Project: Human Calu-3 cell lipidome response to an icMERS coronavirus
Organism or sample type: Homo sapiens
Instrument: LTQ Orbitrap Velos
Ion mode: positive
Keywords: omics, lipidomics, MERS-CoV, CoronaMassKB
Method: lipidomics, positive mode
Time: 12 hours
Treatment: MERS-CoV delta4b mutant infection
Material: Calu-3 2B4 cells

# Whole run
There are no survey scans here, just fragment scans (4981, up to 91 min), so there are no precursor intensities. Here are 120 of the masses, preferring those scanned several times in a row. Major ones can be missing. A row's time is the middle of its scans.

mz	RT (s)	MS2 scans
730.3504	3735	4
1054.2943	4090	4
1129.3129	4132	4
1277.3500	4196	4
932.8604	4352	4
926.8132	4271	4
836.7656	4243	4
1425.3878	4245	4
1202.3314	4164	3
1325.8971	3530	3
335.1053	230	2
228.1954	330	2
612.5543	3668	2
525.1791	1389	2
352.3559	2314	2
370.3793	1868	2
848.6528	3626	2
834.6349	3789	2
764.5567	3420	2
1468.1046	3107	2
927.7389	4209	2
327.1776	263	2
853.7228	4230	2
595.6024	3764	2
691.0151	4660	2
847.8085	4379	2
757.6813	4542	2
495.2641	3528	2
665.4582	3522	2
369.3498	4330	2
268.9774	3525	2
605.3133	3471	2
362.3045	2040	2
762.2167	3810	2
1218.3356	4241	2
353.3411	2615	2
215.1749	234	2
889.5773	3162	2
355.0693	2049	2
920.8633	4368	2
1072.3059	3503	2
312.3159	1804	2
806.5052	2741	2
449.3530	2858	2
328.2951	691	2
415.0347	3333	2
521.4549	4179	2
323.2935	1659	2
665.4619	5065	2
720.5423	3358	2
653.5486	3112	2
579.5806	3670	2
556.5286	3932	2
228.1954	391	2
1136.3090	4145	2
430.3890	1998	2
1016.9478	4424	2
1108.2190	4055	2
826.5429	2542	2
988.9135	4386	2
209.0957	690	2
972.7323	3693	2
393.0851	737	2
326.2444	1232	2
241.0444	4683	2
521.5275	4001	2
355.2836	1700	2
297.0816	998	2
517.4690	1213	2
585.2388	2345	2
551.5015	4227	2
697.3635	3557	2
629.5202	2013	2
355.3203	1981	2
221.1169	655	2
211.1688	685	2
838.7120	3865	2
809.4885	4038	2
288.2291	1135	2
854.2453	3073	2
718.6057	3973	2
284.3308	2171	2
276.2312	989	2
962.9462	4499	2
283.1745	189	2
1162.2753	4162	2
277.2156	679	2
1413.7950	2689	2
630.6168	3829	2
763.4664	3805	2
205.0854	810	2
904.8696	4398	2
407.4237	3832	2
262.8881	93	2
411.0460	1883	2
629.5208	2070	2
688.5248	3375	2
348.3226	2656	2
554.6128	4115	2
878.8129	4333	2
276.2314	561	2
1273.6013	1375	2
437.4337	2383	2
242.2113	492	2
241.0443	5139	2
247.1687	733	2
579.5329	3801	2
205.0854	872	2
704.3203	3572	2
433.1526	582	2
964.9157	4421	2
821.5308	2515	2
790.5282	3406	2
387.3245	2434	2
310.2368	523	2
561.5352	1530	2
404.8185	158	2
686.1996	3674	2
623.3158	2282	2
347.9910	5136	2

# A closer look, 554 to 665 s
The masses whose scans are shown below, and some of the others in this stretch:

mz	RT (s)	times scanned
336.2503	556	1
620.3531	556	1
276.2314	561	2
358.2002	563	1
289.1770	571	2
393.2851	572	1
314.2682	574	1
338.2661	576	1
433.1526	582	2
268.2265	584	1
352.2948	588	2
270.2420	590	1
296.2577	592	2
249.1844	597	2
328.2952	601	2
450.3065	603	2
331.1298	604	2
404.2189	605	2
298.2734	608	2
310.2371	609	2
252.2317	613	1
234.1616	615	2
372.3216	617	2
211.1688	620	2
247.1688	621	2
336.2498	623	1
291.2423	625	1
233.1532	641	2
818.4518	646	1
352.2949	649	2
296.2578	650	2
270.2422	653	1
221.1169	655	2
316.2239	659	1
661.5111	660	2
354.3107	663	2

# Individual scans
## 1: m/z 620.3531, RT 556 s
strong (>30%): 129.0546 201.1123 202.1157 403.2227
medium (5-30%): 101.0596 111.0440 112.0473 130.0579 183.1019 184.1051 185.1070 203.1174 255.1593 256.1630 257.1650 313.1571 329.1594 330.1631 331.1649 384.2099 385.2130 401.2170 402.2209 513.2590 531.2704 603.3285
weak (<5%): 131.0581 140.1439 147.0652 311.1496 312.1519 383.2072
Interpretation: Mass differences fit NH3 to 603.3285. Fragments with one fitting formula: 129.0546 C6H9O3+, 111.0440 C6H7O2+, 101.0596 C5H9O2+. No formula scored well. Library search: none.

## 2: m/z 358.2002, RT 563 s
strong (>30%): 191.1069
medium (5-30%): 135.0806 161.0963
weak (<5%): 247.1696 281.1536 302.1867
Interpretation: The ion is C21H28NO4+. Likely class: Benzene and substituted derivatives.
Peak formulas, by exact mass:
  m/z 191.1069 C12H15O2+ (C9H13NO2 lost)
  m/z 161.0963 C11H13O+ (C10H15NO3 lost)
  m/z 135.0806 C9H11O+

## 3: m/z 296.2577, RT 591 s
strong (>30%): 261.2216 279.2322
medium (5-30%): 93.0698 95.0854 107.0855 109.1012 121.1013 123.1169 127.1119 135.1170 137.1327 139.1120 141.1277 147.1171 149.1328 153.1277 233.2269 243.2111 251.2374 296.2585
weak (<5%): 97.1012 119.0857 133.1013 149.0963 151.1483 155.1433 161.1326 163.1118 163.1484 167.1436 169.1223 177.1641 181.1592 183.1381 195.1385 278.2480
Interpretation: The ion is C18H34NO2+.
Peak formulas, by exact mass:
  m/z 296.2585 C18H34NO2+ precursor
  m/z 279.2322 C18H31O2+ (NH3 lost)
  m/z 278.2480 C18H32NO+ (H2O lost)
  m/z 261.2216 C18H29O+ (H2O + NH3 lost)
  m/z 251.2374 C17H31O+ (CH3NO lost)
  m/z 243.2111 C18H27+ (2 H2O + NH3 lost)
  m/z 233.2269 C17H29+ (CH5NO2 lost)
  m/z 177.1641 C13H21+ (C5H13NO2 lost)
  m/z 167.1436 C11H19O+ (C7H15NO lost)
  m/z 163.1484 C12H19+ (C6H15NO2 lost)
  m/z 161.1326 C12H17+
  m/z 155.1433 C10H19O+ (C8H15NO lost)
  m/z 153.1277 C10H17O+ (C8H17NO lost)
  m/z 151.1483 C11H19+ (C7H15NO2 lost)
  m/z 149.1328 C11H17+ (C7H17NO2 lost)
  m/z 147.1171 C11H15+
  m/z 141.1277 C9H17O+ (C9H17NO lost)
  m/z 139.1120 C9H15O+ (C9H19NO lost)
  m/z 137.1327 C10H17+ (C8H17NO2 lost)
  m/z 135.1170 C10H15+ (C8H19NO2 lost)
  m/z 127.1119 C8H15O+ (C10H19NO lost)
  m/z 123.1169 C9H15+ (C9H19NO2 lost)
  m/z 121.1013 C9H13+ (C9H21NO2 lost)
  m/z 109.1012 C8H13+ (C10H21NO2 lost)
  m/z 107.0855 C8H11+ (C10H23NO2 lost)
  m/z 95.0854 C7H11+
  m/z 93.0698 C7H9+

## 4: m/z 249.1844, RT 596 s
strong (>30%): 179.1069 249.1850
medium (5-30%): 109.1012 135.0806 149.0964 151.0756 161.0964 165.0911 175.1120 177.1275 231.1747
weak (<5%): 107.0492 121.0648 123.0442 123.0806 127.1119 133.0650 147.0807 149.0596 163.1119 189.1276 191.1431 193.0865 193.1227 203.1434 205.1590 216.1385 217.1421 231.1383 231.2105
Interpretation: C16H25O2+; most likely C16H24O2 as [M+H]+. No structure assigned.
Peak formulas, by exact mass:
  m/z 249.1850 C16H25O2+ precursor
  m/z 231.1747 C16H23O+ (H2O lost)
  m/z 203.1434 C14H19O+ (C2H6O lost)
  m/z 193.1227 C12H17O2+ (C4H8 lost)
  m/z 191.1431 C13H19O+ (C3H6O lost)
  m/z 189.1276 C13H17O+ (C3H8O lost)
  m/z 179.1069 C11H15O2+ (C5H10 lost)
  m/z 177.1275 C12H17O+ (C4H8O lost)
  m/z 175.1120 C12H15O+ (C4H10O lost)
  m/z 165.0911 C10H13O2+ (C6H12 lost)
  m/z 163.1119 C11H15O+ (C5H10O lost)
  m/z 161.0964 C11H13O+ (C5H12O lost)
  m/z 151.0756 C9H11O2+ (C7H14 lost)
  m/z 149.0964 C10H13O+ (C6H12O lost)
  m/z 147.0807 C10H11O+ (C6H14O lost)
  m/z 135.0806 C9H11O+ (C7H14O lost)
  m/z 133.0650 C9H9O+ (C7H16O lost)
  m/z 109.1012 C8H13+ (C8H12O2 lost)
  m/z 107.0492 C7H7O+ (C9H18O lost)

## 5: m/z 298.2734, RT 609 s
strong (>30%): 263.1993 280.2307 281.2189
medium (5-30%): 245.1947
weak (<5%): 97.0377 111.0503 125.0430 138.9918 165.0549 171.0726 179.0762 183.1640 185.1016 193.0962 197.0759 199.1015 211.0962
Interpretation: Ion formula probably C18H36NO2+. This scan alone may not settle the call. Some main peaks are unassigned, so the spectrum may be mixed.

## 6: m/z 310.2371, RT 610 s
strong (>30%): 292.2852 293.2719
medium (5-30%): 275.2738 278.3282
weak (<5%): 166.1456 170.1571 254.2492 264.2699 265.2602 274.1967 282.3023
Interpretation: The ion is C18H32NO3+. This scan alone may not settle the call. Some main peaks are unassigned, so the spectrum may be mixed.

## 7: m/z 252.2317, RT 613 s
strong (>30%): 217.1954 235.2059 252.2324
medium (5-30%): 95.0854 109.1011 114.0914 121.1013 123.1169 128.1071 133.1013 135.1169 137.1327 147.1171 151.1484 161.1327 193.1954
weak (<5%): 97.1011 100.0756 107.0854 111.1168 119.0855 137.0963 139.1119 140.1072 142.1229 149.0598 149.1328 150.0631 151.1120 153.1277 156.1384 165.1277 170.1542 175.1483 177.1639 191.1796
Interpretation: The ion is C16H30NO+. Likely class: Fatty Acyls.
Peak formulas, by exact mass:
  m/z 252.2324 C16H30NO+ precursor
  m/z 235.2059 C16H27O+ (NH3 lost)
  m/z 217.1954 C16H25+ (H2O + NH3 lost)
  m/z 193.1954 C14H25+ (C2H5NO lost)
  m/z 191.1796 C14H23+ (C2H7NO lost)
  m/z 175.1483 C13H19+
  m/z 170.1542 C10H20NO+ (C6H10 lost)
  m/z 156.1384 C9H18NO+ (C7H12 lost)
  m/z 153.1277 C10H17O+ (C6H13N lost)
  m/z 151.1484 C11H19+ (C5H11NO lost)
  m/z 151.1120 C10H15O+ (C6H15N lost)
  m/z 149.1328 C11H17+ (C5H13NO lost)
  m/z 142.1229 C8H16NO+ (C8H14 lost)
  m/z 137.1327 C10H17+ (C6H13NO lost)
  m/z 135.1169 C10H15+ (C6H15NO lost)
  m/z 133.1013 C10H13+
  m/z 128.1071 C7H14NO+ (C9H16 lost)
  m/z 123.1169 C9H15+ (C7H15NO lost)
  m/z 121.1013 C9H13+ (C7H17NO lost)
  m/z 119.0855 C9H11+
  m/z 114.0914 C6H12NO+ (C10H18 lost)
  m/z 109.1011 C8H13+ (C8H17NO lost)
  m/z 100.0756 C5H10NO+ (C11H20 lost)
  m/z 97.1011 C7H13+ (C9H17NO lost)
  m/z 95.0854 C7H11+ (C9H19NO lost)

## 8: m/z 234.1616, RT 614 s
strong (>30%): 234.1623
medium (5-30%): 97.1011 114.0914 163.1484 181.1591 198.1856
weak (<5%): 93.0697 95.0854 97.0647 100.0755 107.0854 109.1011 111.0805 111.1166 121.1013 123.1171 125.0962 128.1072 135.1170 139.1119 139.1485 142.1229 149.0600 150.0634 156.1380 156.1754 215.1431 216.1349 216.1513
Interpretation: Ion formula probably C12H25ClNO+. This scan alone may not settle the call.
Peak formulas, by exact mass:
  m/z 234.1623 C12H25ClNO+ precursor
  m/z 198.1856 C12H24NO+ (HCl lost)
  m/z 142.1229 C8H16NO+ (C4H9Cl lost)
  m/z 139.1485 C10H19+ (C2H6ClNO lost)
  m/z 128.1072 C7H14NO+ (C5H11Cl lost)
  m/z 125.0962 C8H13O+
  m/z 123.1171 C9H15+
  m/z 121.1013 C9H13+
  m/z 114.0914 C6H12NO+ (C6H13Cl lost)
  m/z 111.0805 C7H11O+
  m/z 109.1011 C8H13+
  m/z 107.0854 C8H11+
  m/z 100.0755 C5H10NO+ (C7H15Cl lost)
  m/z 97.1011 C7H13+ (C5H12ClNO lost)
  m/z 97.0647 C6H9O+
  m/z 95.0854 C7H11+
  m/z 93.0697 C7H9+

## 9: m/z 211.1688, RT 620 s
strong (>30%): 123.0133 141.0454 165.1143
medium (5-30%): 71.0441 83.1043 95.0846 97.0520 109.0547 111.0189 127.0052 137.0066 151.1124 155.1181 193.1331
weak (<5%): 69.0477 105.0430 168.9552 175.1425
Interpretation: The ion is C13H23O2+. This scan alone may not settle the call. Some main peaks are unassigned, so the spectrum may be mixed.

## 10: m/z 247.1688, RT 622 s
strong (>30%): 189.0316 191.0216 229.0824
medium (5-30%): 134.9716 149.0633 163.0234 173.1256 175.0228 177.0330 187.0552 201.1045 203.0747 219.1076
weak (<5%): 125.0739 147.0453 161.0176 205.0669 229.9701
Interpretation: The ion is C16H23O2+. This scan alone may not settle the call. Some main peaks are unassigned, so the spectrum may be mixed.

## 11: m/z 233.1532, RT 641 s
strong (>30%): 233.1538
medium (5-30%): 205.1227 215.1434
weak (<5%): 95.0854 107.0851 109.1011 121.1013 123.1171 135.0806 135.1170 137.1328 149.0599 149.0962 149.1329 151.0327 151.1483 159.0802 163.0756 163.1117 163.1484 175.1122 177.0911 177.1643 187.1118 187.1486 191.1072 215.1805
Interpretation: The ion is C15H21O2+.
Peak formulas, by exact mass:
  m/z 233.1538 C15H21O2+ precursor
  m/z 215.1434 C15H19O+ (H2O lost)
  m/z 205.1227 C13H17O2+ (C2H4 lost)
  m/z 191.1072 C12H15O2+ (C3H6 lost)
  m/z 187.1486 C14H19+ (CH2O2 lost)
  m/z 187.1118 C13H15O+ (C2H6O lost)
  m/z 177.1643 C13H21+ (C2O2 lost)
  m/z 177.0911 C11H13O2+ (C4H8 lost)
  m/z 175.1122 C12H15O+ (C3H6O lost)
  m/z 163.1484 C12H19+ (C3H2O2 lost)
  m/z 163.1117 C11H15O+ (C4H6O lost)
  m/z 163.0756 C10H11O2+ (C5H10 lost)
  m/z 159.0802 C11H11O+ (C4H10O lost)
  m/z 151.1483 C11H19+ (C4H2O2 lost)
  m/z 149.1329 C11H17+ (C4H4O2 lost)
  m/z 149.0962 C10H13O+ (C5H8O lost)
  m/z 149.0599 C9H9O2+ (C6H12 lost)
  m/z 137.1328 C10H17+ (C5H4O2 lost)
  m/z 135.1170 C10H15+ (C5H6O2 lost)
  m/z 135.0806 C9H11O+ (C6H10O lost)
  m/z 123.1171 C9H15+ (C6H6O2 lost)
  m/z 121.1013 C9H13+ (C6H8O2 lost)
  m/z 109.1011 C8H13+ (C7H8O2 lost)
  m/z 107.0851 C8H11+ (C7H10O2 lost)
  m/z 95.0854 C7H11+ (C8H10O2 lost)

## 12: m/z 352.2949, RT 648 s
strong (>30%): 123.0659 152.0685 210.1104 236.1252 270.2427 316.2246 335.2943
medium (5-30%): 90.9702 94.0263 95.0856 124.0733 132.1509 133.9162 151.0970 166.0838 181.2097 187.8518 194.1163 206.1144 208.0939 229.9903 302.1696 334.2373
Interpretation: Ion formula probably C20H38N3O2+. This scan alone may not settle the call.

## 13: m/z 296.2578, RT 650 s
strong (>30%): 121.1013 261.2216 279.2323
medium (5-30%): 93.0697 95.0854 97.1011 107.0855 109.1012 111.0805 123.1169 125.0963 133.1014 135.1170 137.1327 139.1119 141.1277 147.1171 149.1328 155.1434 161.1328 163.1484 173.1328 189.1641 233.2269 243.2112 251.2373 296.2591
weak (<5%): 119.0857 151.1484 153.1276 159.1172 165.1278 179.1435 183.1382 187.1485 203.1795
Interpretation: The ion is C18H34NO2+.
Peak formulas, by exact mass:
  m/z 296.2591 C18H34NO2+ precursor
  m/z 279.2323 C18H31O2+ (NH3 lost)
  m/z 261.2216 C18H29O+ (H2O + NH3 lost)
  m/z 251.2373 C17H31O+ (CH3NO lost)
  m/z 243.2112 C18H27+ (2 H2O + NH3 lost)
  m/z 233.2269 C17H29+ (CH5NO2 lost)
  m/z 203.1795 C15H23+
  m/z 183.1382 C11H19O2+ (C7H15N lost)
  m/z 179.1435 C12H19O+ (C6H15NO lost)
  m/z 165.1278 C11H17O+ (C7H17NO lost)
  m/z 163.1484 C12H19+ (C6H15NO2 lost)
  m/z 161.1328 C12H17+
  m/z 159.1172 C12H15+
  m/z 155.1434 C10H19O+ (C8H15NO lost)
  m/z 153.1276 C10H17O+ (C8H17NO lost)
  m/z 149.1328 C11H17+ (C7H17NO2 lost)
  m/z 147.1171 C11H15+
  m/z 141.1277 C9H17O+ (C9H17NO lost)
  m/z 139.1119 C9H15O+ (C9H19NO lost)
  m/z 137.1327 C10H17+ (C8H17NO2 lost)
  m/z 135.1170 C10H15+ (C8H19NO2 lost)
  m/z 133.1014 C10H13+
  m/z 125.0963 C8H13O+ (C10H21NO lost)
  m/z 123.1169 C9H15+ (C9H19NO2 lost)
  m/z 121.1013 C9H13+ (C9H21NO2 lost)
  m/z 111.0805 C7H11O+ (C11H23NO lost)
  m/z 109.1012 C8H13+ (C10H21NO2 lost)
  m/z 107.0855 C8H11+ (C10H23NO2 lost)
  m/z 97.1011 C7H13+ (C11H21NO2 lost)
  m/z 95.0854 C7H11+
  m/z 93.0697 C7H9+

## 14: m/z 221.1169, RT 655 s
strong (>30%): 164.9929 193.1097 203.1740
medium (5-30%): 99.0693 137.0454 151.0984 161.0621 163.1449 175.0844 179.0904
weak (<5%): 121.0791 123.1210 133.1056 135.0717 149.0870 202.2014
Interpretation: The ion is C13H17O3+. This scan alone may not settle the call. Some main peaks are unassigned, so the spectrum may be mixed.

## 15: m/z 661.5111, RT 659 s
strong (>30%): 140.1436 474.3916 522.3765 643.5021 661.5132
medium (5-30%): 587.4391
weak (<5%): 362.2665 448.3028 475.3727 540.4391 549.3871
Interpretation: Mass differences fit H2O to 643.5021. Fragments with one fitting formula: 140.1436 C9H18N+. Ranked ion formulas (unconfirmed): C37H70N2NaO6+ 0.10. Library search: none.

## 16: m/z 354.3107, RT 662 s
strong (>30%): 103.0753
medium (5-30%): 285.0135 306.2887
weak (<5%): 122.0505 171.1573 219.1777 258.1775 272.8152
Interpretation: Likely siloxane background ion. This scan alone may not settle the call.

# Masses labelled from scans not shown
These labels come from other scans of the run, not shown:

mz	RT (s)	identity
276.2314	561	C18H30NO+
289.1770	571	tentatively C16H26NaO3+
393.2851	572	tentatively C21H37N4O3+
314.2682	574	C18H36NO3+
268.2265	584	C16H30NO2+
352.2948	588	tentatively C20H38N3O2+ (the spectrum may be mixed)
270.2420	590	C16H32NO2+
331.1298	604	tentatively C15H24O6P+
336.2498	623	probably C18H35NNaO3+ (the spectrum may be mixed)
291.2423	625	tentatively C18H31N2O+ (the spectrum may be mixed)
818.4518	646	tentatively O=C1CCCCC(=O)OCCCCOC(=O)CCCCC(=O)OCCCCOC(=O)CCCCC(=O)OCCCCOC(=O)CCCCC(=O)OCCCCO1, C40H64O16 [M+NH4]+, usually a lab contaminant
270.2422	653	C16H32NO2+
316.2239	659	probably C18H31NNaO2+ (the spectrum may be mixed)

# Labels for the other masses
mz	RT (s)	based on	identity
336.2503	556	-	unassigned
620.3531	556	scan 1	unassigned
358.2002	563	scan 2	C21H28NO4+
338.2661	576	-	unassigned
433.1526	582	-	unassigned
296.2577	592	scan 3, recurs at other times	C18H34NO2+ (perhaps background, or a peak's tail)
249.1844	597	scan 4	probably C16H24O2 [M+H]+
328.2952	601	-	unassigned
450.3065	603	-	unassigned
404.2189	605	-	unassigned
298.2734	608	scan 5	tentatively C18H36NO2+ (the spectrum may be mixed)
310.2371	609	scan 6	probably C18H32NO3+ (the spectrum may be mixed)
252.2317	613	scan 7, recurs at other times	C16H30NO+ (perhaps background, or a peak's tail)
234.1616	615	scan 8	tentatively C12H25ClNO+
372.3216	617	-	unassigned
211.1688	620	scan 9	probably C13H23O2+ (the spectrum may be mixed)
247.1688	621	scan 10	probably C16H23O2+ (the spectrum may be mixed)
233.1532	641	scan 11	C15H21O2+
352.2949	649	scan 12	tentatively C20H38N3O2+
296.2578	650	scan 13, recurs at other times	C18H34NO2+ (perhaps background, or a peak's tail)
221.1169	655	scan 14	probably C13H17O3+ (the spectrum may be mixed)
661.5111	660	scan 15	unassigned
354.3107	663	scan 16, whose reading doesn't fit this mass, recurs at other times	unassigned (perhaps background, or a peak's tail)